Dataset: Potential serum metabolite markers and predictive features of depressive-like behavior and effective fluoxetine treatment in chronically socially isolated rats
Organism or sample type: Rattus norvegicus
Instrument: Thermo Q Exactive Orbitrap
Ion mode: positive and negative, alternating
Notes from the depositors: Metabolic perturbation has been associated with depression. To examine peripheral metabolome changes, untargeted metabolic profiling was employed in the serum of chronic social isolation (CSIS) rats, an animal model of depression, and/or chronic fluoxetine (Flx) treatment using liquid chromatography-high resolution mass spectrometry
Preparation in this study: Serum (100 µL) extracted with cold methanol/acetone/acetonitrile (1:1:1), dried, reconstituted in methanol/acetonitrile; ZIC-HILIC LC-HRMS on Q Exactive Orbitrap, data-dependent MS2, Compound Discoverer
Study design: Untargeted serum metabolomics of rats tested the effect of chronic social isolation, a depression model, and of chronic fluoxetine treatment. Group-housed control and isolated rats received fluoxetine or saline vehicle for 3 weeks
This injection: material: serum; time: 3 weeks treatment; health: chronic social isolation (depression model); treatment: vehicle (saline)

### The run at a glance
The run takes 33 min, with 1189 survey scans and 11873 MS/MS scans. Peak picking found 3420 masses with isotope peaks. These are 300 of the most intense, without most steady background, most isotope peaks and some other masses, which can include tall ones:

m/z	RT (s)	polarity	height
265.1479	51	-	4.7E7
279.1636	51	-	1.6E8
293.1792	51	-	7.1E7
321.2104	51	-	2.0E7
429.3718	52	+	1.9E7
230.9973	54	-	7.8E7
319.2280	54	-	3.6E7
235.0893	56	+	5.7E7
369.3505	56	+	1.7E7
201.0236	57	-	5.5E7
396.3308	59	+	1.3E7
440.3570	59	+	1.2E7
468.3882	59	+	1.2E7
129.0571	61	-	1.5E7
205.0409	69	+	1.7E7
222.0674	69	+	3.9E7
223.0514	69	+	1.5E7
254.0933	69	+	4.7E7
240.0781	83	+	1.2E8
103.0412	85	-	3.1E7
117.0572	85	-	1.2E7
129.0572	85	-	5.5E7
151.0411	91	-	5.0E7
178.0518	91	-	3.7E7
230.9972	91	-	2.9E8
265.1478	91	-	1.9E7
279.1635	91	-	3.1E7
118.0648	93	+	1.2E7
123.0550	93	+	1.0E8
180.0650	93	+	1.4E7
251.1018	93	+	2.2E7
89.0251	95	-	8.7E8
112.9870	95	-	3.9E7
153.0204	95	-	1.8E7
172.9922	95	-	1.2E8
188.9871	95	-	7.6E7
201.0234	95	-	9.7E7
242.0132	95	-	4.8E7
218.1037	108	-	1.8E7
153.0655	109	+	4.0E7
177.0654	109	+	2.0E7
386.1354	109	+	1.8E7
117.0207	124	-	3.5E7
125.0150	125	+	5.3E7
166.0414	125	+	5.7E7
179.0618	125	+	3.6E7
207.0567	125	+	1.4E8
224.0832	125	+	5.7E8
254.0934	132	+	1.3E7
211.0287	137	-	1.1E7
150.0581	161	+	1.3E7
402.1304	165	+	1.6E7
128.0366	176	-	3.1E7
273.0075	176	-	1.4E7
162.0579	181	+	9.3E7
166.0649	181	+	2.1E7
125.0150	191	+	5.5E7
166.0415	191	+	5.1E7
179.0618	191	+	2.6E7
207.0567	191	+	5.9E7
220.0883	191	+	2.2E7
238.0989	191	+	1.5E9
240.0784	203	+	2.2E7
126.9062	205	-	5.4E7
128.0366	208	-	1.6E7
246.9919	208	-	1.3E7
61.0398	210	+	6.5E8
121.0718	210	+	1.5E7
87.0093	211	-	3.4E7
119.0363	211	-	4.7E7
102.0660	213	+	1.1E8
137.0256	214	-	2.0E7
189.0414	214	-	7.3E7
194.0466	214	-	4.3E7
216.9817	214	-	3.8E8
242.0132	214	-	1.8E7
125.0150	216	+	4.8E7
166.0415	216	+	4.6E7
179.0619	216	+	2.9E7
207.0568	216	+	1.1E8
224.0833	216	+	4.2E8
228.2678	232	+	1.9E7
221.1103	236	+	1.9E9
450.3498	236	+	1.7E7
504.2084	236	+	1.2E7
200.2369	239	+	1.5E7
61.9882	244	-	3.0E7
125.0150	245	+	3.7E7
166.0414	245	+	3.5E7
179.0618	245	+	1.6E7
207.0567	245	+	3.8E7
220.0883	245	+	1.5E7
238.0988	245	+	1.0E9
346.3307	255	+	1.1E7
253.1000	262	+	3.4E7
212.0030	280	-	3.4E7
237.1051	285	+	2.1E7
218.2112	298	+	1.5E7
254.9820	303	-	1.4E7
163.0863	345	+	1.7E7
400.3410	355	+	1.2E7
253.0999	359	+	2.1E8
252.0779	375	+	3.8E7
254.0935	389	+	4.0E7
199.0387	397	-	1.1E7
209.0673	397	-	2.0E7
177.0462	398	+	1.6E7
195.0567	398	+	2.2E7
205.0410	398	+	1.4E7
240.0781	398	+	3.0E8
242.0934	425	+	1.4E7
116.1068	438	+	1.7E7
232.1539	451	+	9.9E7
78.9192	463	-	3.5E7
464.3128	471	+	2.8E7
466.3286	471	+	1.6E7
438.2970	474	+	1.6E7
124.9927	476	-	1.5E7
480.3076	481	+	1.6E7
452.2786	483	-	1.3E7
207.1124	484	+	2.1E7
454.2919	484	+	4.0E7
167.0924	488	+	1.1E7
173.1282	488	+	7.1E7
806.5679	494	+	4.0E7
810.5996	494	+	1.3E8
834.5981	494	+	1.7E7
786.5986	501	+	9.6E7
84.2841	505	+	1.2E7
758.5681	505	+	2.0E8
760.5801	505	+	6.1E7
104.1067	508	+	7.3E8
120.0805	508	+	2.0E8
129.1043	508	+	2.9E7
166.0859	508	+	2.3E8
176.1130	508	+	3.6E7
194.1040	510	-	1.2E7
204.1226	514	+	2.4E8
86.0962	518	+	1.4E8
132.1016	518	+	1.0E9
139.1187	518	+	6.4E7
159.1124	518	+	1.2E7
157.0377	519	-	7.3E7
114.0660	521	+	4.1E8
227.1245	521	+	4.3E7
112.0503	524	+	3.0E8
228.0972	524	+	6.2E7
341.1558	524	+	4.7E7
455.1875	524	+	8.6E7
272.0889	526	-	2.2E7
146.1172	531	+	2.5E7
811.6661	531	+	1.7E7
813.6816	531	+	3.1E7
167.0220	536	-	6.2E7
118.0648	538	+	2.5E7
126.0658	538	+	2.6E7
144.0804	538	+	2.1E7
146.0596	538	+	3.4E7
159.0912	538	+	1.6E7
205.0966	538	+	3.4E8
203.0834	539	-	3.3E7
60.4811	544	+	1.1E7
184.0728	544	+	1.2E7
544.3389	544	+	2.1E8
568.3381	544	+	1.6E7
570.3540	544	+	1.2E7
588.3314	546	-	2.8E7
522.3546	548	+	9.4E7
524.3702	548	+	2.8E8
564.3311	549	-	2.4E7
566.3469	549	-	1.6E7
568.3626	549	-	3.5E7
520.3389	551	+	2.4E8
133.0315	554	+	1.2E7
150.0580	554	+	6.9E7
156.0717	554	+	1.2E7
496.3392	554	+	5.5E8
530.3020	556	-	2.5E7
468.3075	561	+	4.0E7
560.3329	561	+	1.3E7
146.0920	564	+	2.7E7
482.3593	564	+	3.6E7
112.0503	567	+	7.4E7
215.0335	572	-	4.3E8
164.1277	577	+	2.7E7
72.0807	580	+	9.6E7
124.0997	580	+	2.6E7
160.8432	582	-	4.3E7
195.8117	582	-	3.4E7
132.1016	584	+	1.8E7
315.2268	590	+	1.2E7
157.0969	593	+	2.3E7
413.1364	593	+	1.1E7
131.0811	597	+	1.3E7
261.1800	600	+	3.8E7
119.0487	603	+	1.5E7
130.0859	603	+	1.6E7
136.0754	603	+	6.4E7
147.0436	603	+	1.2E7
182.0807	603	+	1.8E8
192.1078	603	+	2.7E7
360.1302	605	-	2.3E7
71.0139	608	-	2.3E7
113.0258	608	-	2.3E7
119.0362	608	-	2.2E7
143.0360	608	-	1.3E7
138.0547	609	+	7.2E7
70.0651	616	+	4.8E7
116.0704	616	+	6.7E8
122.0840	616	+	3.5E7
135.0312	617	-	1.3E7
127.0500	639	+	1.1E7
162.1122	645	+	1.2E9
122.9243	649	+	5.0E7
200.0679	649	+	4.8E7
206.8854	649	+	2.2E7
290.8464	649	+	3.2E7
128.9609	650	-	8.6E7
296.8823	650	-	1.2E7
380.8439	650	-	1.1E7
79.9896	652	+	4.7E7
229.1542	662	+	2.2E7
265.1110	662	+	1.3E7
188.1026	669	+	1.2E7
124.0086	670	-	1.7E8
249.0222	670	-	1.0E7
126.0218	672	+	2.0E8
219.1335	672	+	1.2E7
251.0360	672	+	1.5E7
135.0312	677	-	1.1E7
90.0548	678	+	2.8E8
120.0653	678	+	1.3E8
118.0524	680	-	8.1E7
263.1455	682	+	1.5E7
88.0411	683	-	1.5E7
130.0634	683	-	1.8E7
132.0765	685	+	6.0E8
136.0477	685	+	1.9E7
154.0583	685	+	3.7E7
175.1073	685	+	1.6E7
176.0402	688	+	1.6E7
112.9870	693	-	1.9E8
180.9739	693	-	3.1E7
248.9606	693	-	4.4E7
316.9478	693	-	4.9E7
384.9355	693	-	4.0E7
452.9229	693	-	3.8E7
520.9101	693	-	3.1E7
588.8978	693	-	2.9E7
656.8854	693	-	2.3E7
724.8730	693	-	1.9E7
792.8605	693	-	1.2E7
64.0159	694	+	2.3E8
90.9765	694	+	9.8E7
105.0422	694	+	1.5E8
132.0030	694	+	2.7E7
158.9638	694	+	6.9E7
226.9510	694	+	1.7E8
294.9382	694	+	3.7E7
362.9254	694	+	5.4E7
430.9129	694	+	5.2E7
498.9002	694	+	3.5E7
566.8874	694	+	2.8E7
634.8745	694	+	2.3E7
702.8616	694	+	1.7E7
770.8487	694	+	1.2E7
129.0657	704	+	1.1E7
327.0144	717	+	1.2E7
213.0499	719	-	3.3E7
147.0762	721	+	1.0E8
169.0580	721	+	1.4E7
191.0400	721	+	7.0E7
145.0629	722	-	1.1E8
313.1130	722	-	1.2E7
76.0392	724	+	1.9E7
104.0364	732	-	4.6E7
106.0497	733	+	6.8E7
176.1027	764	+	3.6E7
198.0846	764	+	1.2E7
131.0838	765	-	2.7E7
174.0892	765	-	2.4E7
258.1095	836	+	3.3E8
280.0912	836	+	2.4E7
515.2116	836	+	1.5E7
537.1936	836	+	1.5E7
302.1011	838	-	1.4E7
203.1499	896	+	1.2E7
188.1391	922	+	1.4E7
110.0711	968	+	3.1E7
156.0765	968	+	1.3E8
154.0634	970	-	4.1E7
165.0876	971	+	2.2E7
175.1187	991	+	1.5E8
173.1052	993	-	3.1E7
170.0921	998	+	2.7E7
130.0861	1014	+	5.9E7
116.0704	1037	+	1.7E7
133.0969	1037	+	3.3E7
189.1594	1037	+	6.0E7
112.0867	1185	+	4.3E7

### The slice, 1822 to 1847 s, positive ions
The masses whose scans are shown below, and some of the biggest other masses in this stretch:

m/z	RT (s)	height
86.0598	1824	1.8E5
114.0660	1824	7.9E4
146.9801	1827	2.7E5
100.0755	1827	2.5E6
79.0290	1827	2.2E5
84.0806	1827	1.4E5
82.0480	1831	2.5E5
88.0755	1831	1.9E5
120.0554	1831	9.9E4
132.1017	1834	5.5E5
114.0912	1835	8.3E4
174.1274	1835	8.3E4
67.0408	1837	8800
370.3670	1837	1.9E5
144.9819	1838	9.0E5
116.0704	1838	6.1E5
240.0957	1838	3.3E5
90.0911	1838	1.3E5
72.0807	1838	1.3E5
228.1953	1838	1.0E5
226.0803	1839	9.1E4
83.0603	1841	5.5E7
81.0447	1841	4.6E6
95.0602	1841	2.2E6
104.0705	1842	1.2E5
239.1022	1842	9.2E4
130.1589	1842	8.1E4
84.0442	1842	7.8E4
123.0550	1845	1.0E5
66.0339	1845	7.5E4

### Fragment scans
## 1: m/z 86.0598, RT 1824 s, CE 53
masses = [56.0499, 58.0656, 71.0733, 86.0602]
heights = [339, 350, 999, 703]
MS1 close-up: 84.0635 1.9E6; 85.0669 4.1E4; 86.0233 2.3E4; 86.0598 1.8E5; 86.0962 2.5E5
Likely formula C4H7NO ([M+H]+, ion C4H8NO+). The spectrum may be mixed.

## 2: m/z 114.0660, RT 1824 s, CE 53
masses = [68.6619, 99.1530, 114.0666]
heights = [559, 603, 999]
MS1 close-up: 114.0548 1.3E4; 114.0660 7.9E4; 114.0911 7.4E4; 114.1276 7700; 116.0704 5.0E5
Ion formula probably C4H8N3O+. A better scan would help confirm this. The spectrum may be mixed.

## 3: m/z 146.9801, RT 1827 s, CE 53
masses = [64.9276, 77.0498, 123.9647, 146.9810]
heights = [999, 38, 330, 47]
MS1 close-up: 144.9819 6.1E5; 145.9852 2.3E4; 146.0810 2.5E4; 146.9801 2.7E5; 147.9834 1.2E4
Likely inorganic or metal-containing ion. A better scan would help confirm this. (p = 0.78)

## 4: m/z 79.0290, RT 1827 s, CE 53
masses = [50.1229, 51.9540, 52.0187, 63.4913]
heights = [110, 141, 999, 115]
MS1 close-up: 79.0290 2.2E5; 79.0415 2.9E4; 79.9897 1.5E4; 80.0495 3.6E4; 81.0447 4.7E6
The ion is C4H3N2+. A better scan would help confirm this. (p = 0.92).
Possible structures for C4H2N2 [M+H]+ (probability): fumaronitrile, N#CC=CC#N 0.10; not listed 0.90
Peak assignments: m/z 52.0187 C3H2N+ (loss of HCN)

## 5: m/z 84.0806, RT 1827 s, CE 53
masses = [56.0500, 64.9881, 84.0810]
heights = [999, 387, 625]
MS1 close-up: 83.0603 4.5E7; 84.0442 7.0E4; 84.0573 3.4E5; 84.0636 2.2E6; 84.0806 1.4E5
The ion is C5H10N+. A better scan would help confirm this. (p = 0.98) The spectrum may be mixed.
Possible structures for C5H11NO [M+H-H2O]+ (probability): N-Butylformamide, CCCCNC=O 0.16; Diethylformamide, CCN(C=O)CC 0.03; not listed 0.81
Peak assignments: m/z 56.0500 C3H6N+ (loss of C2H4); m/z 84.0810 C5H10N+ (precursor)

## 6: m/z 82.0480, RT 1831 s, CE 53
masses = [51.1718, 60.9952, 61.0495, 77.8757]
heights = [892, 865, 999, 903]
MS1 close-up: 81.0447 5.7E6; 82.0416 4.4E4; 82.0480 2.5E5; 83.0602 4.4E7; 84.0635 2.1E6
The ion is C4H5N2+. What was isolated is the M+1 isotope of that ion.

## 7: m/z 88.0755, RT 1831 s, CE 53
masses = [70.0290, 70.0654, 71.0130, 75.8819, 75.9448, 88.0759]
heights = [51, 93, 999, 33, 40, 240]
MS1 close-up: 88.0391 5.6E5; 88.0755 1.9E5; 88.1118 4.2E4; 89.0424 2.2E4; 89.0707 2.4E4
Ion formula probably C4H10NO+. Some main peaks are unassigned, so the spectrum may be mixed. The spectrum may be mixed.

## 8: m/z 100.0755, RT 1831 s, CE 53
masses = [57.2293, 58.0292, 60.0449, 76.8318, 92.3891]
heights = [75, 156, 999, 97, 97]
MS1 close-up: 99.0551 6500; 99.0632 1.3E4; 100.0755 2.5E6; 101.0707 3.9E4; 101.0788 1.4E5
The ion is C5H10NO+. (p = 0.99).
Peak assignments: m/z 58.0292 C2H4NO+ (loss of C3H6); m/z 60.0449 C2H6NO+ (loss of C3H4)

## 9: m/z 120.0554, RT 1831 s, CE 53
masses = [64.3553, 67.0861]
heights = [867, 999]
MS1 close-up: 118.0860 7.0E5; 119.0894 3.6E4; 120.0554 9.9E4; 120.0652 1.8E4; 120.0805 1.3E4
Ion formula probably C6H6N3+. A better scan would help confirm this. Some main peaks are unassigned, so the spectrum may be mixed.

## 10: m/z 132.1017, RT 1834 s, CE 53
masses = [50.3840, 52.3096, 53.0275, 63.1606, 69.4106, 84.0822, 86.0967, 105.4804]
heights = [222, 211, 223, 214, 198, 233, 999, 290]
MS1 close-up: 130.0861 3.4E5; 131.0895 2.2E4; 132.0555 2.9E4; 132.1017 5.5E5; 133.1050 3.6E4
Likely formula C6H13NO2 ([M+H]+, ion C6H14NO2+).

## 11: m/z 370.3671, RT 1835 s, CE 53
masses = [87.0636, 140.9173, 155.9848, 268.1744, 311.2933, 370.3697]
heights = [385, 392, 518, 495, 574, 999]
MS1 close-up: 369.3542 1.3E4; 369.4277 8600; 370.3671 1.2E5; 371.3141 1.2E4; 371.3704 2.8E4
Ion formula probably C23H48NO2+. A better scan would help confirm this. Some main peaks are unassigned, so the spectrum may be mixed.

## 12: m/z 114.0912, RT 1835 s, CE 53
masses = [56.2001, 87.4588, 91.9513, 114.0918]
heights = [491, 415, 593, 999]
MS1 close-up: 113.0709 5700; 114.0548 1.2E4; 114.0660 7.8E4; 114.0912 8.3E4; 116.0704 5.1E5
Ion formula probably C6H12NO+. A better scan would help confirm this. The spectrum may be mixed.

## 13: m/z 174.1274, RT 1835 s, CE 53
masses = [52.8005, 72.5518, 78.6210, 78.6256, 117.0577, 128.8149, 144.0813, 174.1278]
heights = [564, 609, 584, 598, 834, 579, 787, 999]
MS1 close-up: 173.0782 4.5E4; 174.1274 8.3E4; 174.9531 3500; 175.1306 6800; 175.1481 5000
Likely formula C12H15N ([M+H]+, ion C12H16N+). Some main peaks are unassigned, so the spectrum may be mixed.

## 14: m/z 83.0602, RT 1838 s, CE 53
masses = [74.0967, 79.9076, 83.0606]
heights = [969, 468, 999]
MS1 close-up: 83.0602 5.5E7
The ion is C4H7N2+. A better scan would help confirm this.

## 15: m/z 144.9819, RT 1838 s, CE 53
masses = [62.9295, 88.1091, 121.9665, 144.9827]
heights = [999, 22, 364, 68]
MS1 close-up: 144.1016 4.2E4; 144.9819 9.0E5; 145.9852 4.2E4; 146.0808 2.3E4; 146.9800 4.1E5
Likely inorganic or metal-containing ion. (p = 0.65)

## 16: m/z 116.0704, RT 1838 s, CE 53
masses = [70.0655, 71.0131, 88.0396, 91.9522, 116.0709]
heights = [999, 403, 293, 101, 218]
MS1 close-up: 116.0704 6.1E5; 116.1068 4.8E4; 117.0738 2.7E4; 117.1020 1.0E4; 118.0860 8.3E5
Tentatively Proline, O=C(O)C1CCCN1 (C5H9NO2, [M+H]+). (p = 0.59). Likely class: Carboxylic acids and derivatives.
Possible structures for C5H9NO2 [M+H]+ (probability): Proline, O=C(O)C1CCCN1 0.59; not listed 0.41
Peak assignments: m/z 70.0655 C4H8N+ (loss of CH2O2); m/z 71.0131 C3H3O2+ (loss of C2H7N); m/z 88.0396 C3H6NO2+ (loss of C2H4); m/z 116.0709 C5H10NO2+ (precursor)

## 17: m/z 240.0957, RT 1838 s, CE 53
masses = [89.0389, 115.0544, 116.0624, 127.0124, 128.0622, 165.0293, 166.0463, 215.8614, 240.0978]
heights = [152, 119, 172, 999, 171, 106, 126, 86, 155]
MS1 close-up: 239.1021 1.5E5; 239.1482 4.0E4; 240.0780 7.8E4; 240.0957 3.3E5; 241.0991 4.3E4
The ion is C13H17ClNO+. What was isolated is the M+2 isotope of that ion.

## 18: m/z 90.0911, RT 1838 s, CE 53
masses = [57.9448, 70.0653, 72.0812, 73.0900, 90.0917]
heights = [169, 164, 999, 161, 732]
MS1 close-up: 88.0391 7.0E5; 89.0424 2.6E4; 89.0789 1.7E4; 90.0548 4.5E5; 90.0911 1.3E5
Likely formula C4H11NO ([M+H]+, ion C4H12NO+). (p = 0.88) Likely class: Organonitrogen compounds. The spectrum may be mixed.
Possible structures for C4H11NO [M+H]+ (probability): Dimethylethanolamine, CN(C)CCO 0.41; N-methylpropan-2-amine oxide, CC(C)[NH+](C)[O-] 0.08; 2-(ethylamino)ethanol, CCNCCO 0.07; not listed 0.44
Peak assignments: m/z 72.0812 C4H10N+ (loss of H2O); m/z 90.0917 C4H12NO+ (precursor)

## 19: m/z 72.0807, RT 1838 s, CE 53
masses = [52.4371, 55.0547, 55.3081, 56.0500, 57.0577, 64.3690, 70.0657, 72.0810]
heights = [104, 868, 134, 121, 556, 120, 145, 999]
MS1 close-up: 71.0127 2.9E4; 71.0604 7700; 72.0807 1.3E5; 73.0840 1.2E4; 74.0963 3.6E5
The ion is C4H10N+. (p = 1.00).
Peak assignments: m/z 55.0547 C4H7+ (loss of NH3); m/z 56.0500 C3H6N+ (loss of CH4); m/z 72.0810 C4H10N+ (precursor)

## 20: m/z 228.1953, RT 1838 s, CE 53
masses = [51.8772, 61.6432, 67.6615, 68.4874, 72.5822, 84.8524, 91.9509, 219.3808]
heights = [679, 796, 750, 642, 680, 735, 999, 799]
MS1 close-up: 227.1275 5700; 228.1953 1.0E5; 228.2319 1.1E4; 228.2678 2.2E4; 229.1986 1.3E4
Ion formula probably C13H26NO2+. A better scan would help confirm this. Some main peaks are unassigned, so the spectrum may be mixed.

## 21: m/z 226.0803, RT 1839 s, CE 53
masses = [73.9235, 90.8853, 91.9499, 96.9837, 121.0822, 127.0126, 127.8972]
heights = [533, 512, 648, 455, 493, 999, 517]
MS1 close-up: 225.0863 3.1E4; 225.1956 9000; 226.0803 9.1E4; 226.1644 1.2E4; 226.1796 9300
Ion formula probably C12H15ClNO+. What was isolated is the M+2 isotope of that ion.

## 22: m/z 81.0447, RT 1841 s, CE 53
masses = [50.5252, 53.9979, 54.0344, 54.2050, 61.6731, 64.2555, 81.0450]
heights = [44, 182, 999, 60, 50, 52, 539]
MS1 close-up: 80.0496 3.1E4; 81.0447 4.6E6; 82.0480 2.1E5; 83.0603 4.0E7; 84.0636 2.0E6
Likely formula C4H4N2 ([M+H]+, ion C4H5N2+). (p = 0.88).
Possible structures for C4H4N2 [M+H]+ (probability): Pyrimidine, c1cncnc1 0.29; Pyridazine, c1ccnnc1 0.07; Pyrazine, c1cnccn1 0.07; not listed 0.57
Peak assignments: m/z 54.0344 C3H4N+ (loss of HCN); m/z 81.0450 C4H5N2+ (precursor)

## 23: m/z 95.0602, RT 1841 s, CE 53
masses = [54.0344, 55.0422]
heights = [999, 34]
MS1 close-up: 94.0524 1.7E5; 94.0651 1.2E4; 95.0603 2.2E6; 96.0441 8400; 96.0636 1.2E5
The ion is C5H7N2+. (p = 0.97).
Peak assignments: m/z 54.0344 C3H4N+ (loss of C2H3N)

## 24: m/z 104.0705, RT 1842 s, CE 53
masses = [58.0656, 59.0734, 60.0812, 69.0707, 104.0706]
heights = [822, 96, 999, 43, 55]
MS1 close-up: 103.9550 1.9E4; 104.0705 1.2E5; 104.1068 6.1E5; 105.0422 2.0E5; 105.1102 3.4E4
Likely formula C4H9NO2 ([M+H]+, ion C4H10NO2+). (p = 0.74) The spectrum may be mixed.
Peak assignments: m/z 58.0656 C3H8N+ (loss of CH2O2); m/z 60.0812 C3H10N+ (loss of CO2); m/z 104.0706 C4H10NO2+ (precursor)

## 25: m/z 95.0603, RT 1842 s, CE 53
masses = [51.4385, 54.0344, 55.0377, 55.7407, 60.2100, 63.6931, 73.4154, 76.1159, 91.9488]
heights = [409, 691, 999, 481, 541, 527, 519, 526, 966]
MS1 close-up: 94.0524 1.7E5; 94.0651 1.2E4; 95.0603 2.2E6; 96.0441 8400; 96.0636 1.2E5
The ion is C5H7N2+. A better scan would help confirm this. Some main peaks are unassigned, so the spectrum may be mixed.

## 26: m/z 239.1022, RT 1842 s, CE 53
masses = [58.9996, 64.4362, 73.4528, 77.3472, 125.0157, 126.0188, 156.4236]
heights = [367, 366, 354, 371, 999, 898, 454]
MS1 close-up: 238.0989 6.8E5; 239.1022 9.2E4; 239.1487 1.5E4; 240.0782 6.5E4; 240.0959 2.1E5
Ion formula probably C11H15N2O4+. Some main peaks are unassigned, so the spectrum may be mixed.

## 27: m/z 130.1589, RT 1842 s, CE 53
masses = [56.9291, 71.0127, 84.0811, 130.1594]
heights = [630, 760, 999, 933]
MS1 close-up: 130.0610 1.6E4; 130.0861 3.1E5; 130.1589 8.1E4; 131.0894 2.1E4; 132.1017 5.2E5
Ion formula probably C8H20N+. Some main peaks are unassigned, so the spectrum may be mixed. The spectrum may be mixed.

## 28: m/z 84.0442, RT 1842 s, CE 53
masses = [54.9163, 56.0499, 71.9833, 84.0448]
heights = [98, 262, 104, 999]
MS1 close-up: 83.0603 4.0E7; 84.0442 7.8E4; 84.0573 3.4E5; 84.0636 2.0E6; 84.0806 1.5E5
Likely formula C4H5NO ([M+H]+, ion C4H6NO+). (p = 0.74) The spectrum may be mixed.
Possible structures for C4H5NO [M+H]+ (probability): allyl isocyanate, C=CCN=C=O 0.07; 3-methylideneazetidin-2-one, C=C1CNC1=O 0.05; 3-ethenylaziridin-2-one, C=CC1NC1=O 0.04; not listed 0.84
Peak assignments: m/z 56.0499 C3H6N+ (loss of CO); m/z 84.0448 C4H6NO+ (precursor)

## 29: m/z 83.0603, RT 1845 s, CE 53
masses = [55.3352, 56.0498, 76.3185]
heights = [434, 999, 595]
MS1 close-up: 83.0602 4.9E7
The ion is C4H7N2+. A better scan would help confirm this.

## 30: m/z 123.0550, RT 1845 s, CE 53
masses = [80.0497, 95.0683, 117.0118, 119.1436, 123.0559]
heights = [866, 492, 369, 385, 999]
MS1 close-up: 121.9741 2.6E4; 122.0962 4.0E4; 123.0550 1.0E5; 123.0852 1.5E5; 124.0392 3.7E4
Likely formula C6H6N2O ([M+H]+, ion C6H7N2O+). The spectrum may be mixed.

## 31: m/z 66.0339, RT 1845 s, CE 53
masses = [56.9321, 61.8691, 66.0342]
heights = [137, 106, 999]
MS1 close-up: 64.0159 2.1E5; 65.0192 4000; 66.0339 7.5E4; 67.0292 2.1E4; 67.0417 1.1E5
Ion formula probably C4H4N+. Another ion of the same compound would help confirm this.

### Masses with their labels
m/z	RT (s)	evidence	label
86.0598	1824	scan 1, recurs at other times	probably C4H7NO [M+H]+ (the spectrum may be mixed) (perhaps background, or a peak's tail)
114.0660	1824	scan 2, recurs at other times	tentatively C4H8N3O+ (the spectrum may be mixed) (perhaps background, or a peak's tail)
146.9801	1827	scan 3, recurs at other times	probably an inorganic or metal-containing ion (perhaps background, or a peak's tail)
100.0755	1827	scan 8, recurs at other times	C5H10NO+ (perhaps background, or a peak's tail)
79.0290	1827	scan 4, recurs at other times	probably C4H3N2+ (perhaps background, or a peak's tail)
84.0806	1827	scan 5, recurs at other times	probably C5H10N+ (the spectrum may be mixed) (perhaps background, or a peak's tail)
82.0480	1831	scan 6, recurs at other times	perhaps an isotope peak of C4H5N2+ (perhaps background, or a peak's tail)
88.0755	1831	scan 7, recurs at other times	tentatively C4H10NO+ (the spectrum may be mixed) (perhaps background, or a peak's tail)
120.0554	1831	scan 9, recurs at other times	tentatively C6H6N3+ (the spectrum may be mixed) (perhaps background, or a peak's tail)
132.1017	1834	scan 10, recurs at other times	probably C6H13NO2 [M+H]+ (perhaps background, or a peak's tail)
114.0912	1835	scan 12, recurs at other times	tentatively C6H12NO+ (the spectrum may be mixed) (perhaps background, or a peak's tail)
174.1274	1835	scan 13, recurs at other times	probably C12H15N [M+H]+ (the spectrum may be mixed) (perhaps background, or a peak's tail)
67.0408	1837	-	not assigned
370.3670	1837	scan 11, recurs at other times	tentatively C23H48NO2+ (the spectrum may be mixed) (perhaps background, or a peak's tail)
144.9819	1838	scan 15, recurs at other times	probably an inorganic or metal-containing ion (perhaps background, or a peak's tail)
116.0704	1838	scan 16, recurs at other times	tentatively Proline, C5H9NO2 [M+H]+ (perhaps background, or a peak's tail)
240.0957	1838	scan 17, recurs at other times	perhaps an isotope peak of C13H17ClNO+ (perhaps background, or a peak's tail)
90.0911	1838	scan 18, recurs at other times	probably C4H11NO [M+H]+ (the spectrum may be mixed) (perhaps background, or a peak's tail)
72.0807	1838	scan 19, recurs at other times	C4H10N+ (perhaps background, or a peak's tail)
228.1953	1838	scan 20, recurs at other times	tentatively C13H26NO2+ (the spectrum may be mixed) (perhaps background, or a peak's tail)
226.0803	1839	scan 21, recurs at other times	perhaps an isotope peak of C12H15ClNO+ (perhaps background, or a peak's tail)
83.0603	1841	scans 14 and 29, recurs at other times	probably C4H7N2+ (perhaps background, or a peak's tail)
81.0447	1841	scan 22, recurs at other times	probably C4H4N2 [M+H]+ (perhaps background, or a peak's tail)
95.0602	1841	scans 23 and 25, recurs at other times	C5H7N2+ (perhaps background, or a peak's tail)
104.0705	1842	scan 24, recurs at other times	probably C4H9NO2 [M+H]+ (the spectrum may be mixed) (perhaps background, or a peak's tail)
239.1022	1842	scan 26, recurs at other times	tentatively C11H15N2O4+ (the spectrum may be mixed) (perhaps background, or a peak's tail)
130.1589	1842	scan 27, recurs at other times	tentatively C8H20N+ (the spectrum may be mixed) (perhaps background, or a peak's tail)
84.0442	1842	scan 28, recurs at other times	probably C4H5NO [M+H]+ (the spectrum may be mixed) (perhaps background, or a peak's tail)
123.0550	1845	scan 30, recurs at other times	probably C6H6N2O [M+H]+ (the spectrum may be mixed) (perhaps background, or a peak's tail)
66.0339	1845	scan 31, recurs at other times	tentatively C4H4N+ (perhaps background, or a peak's tail)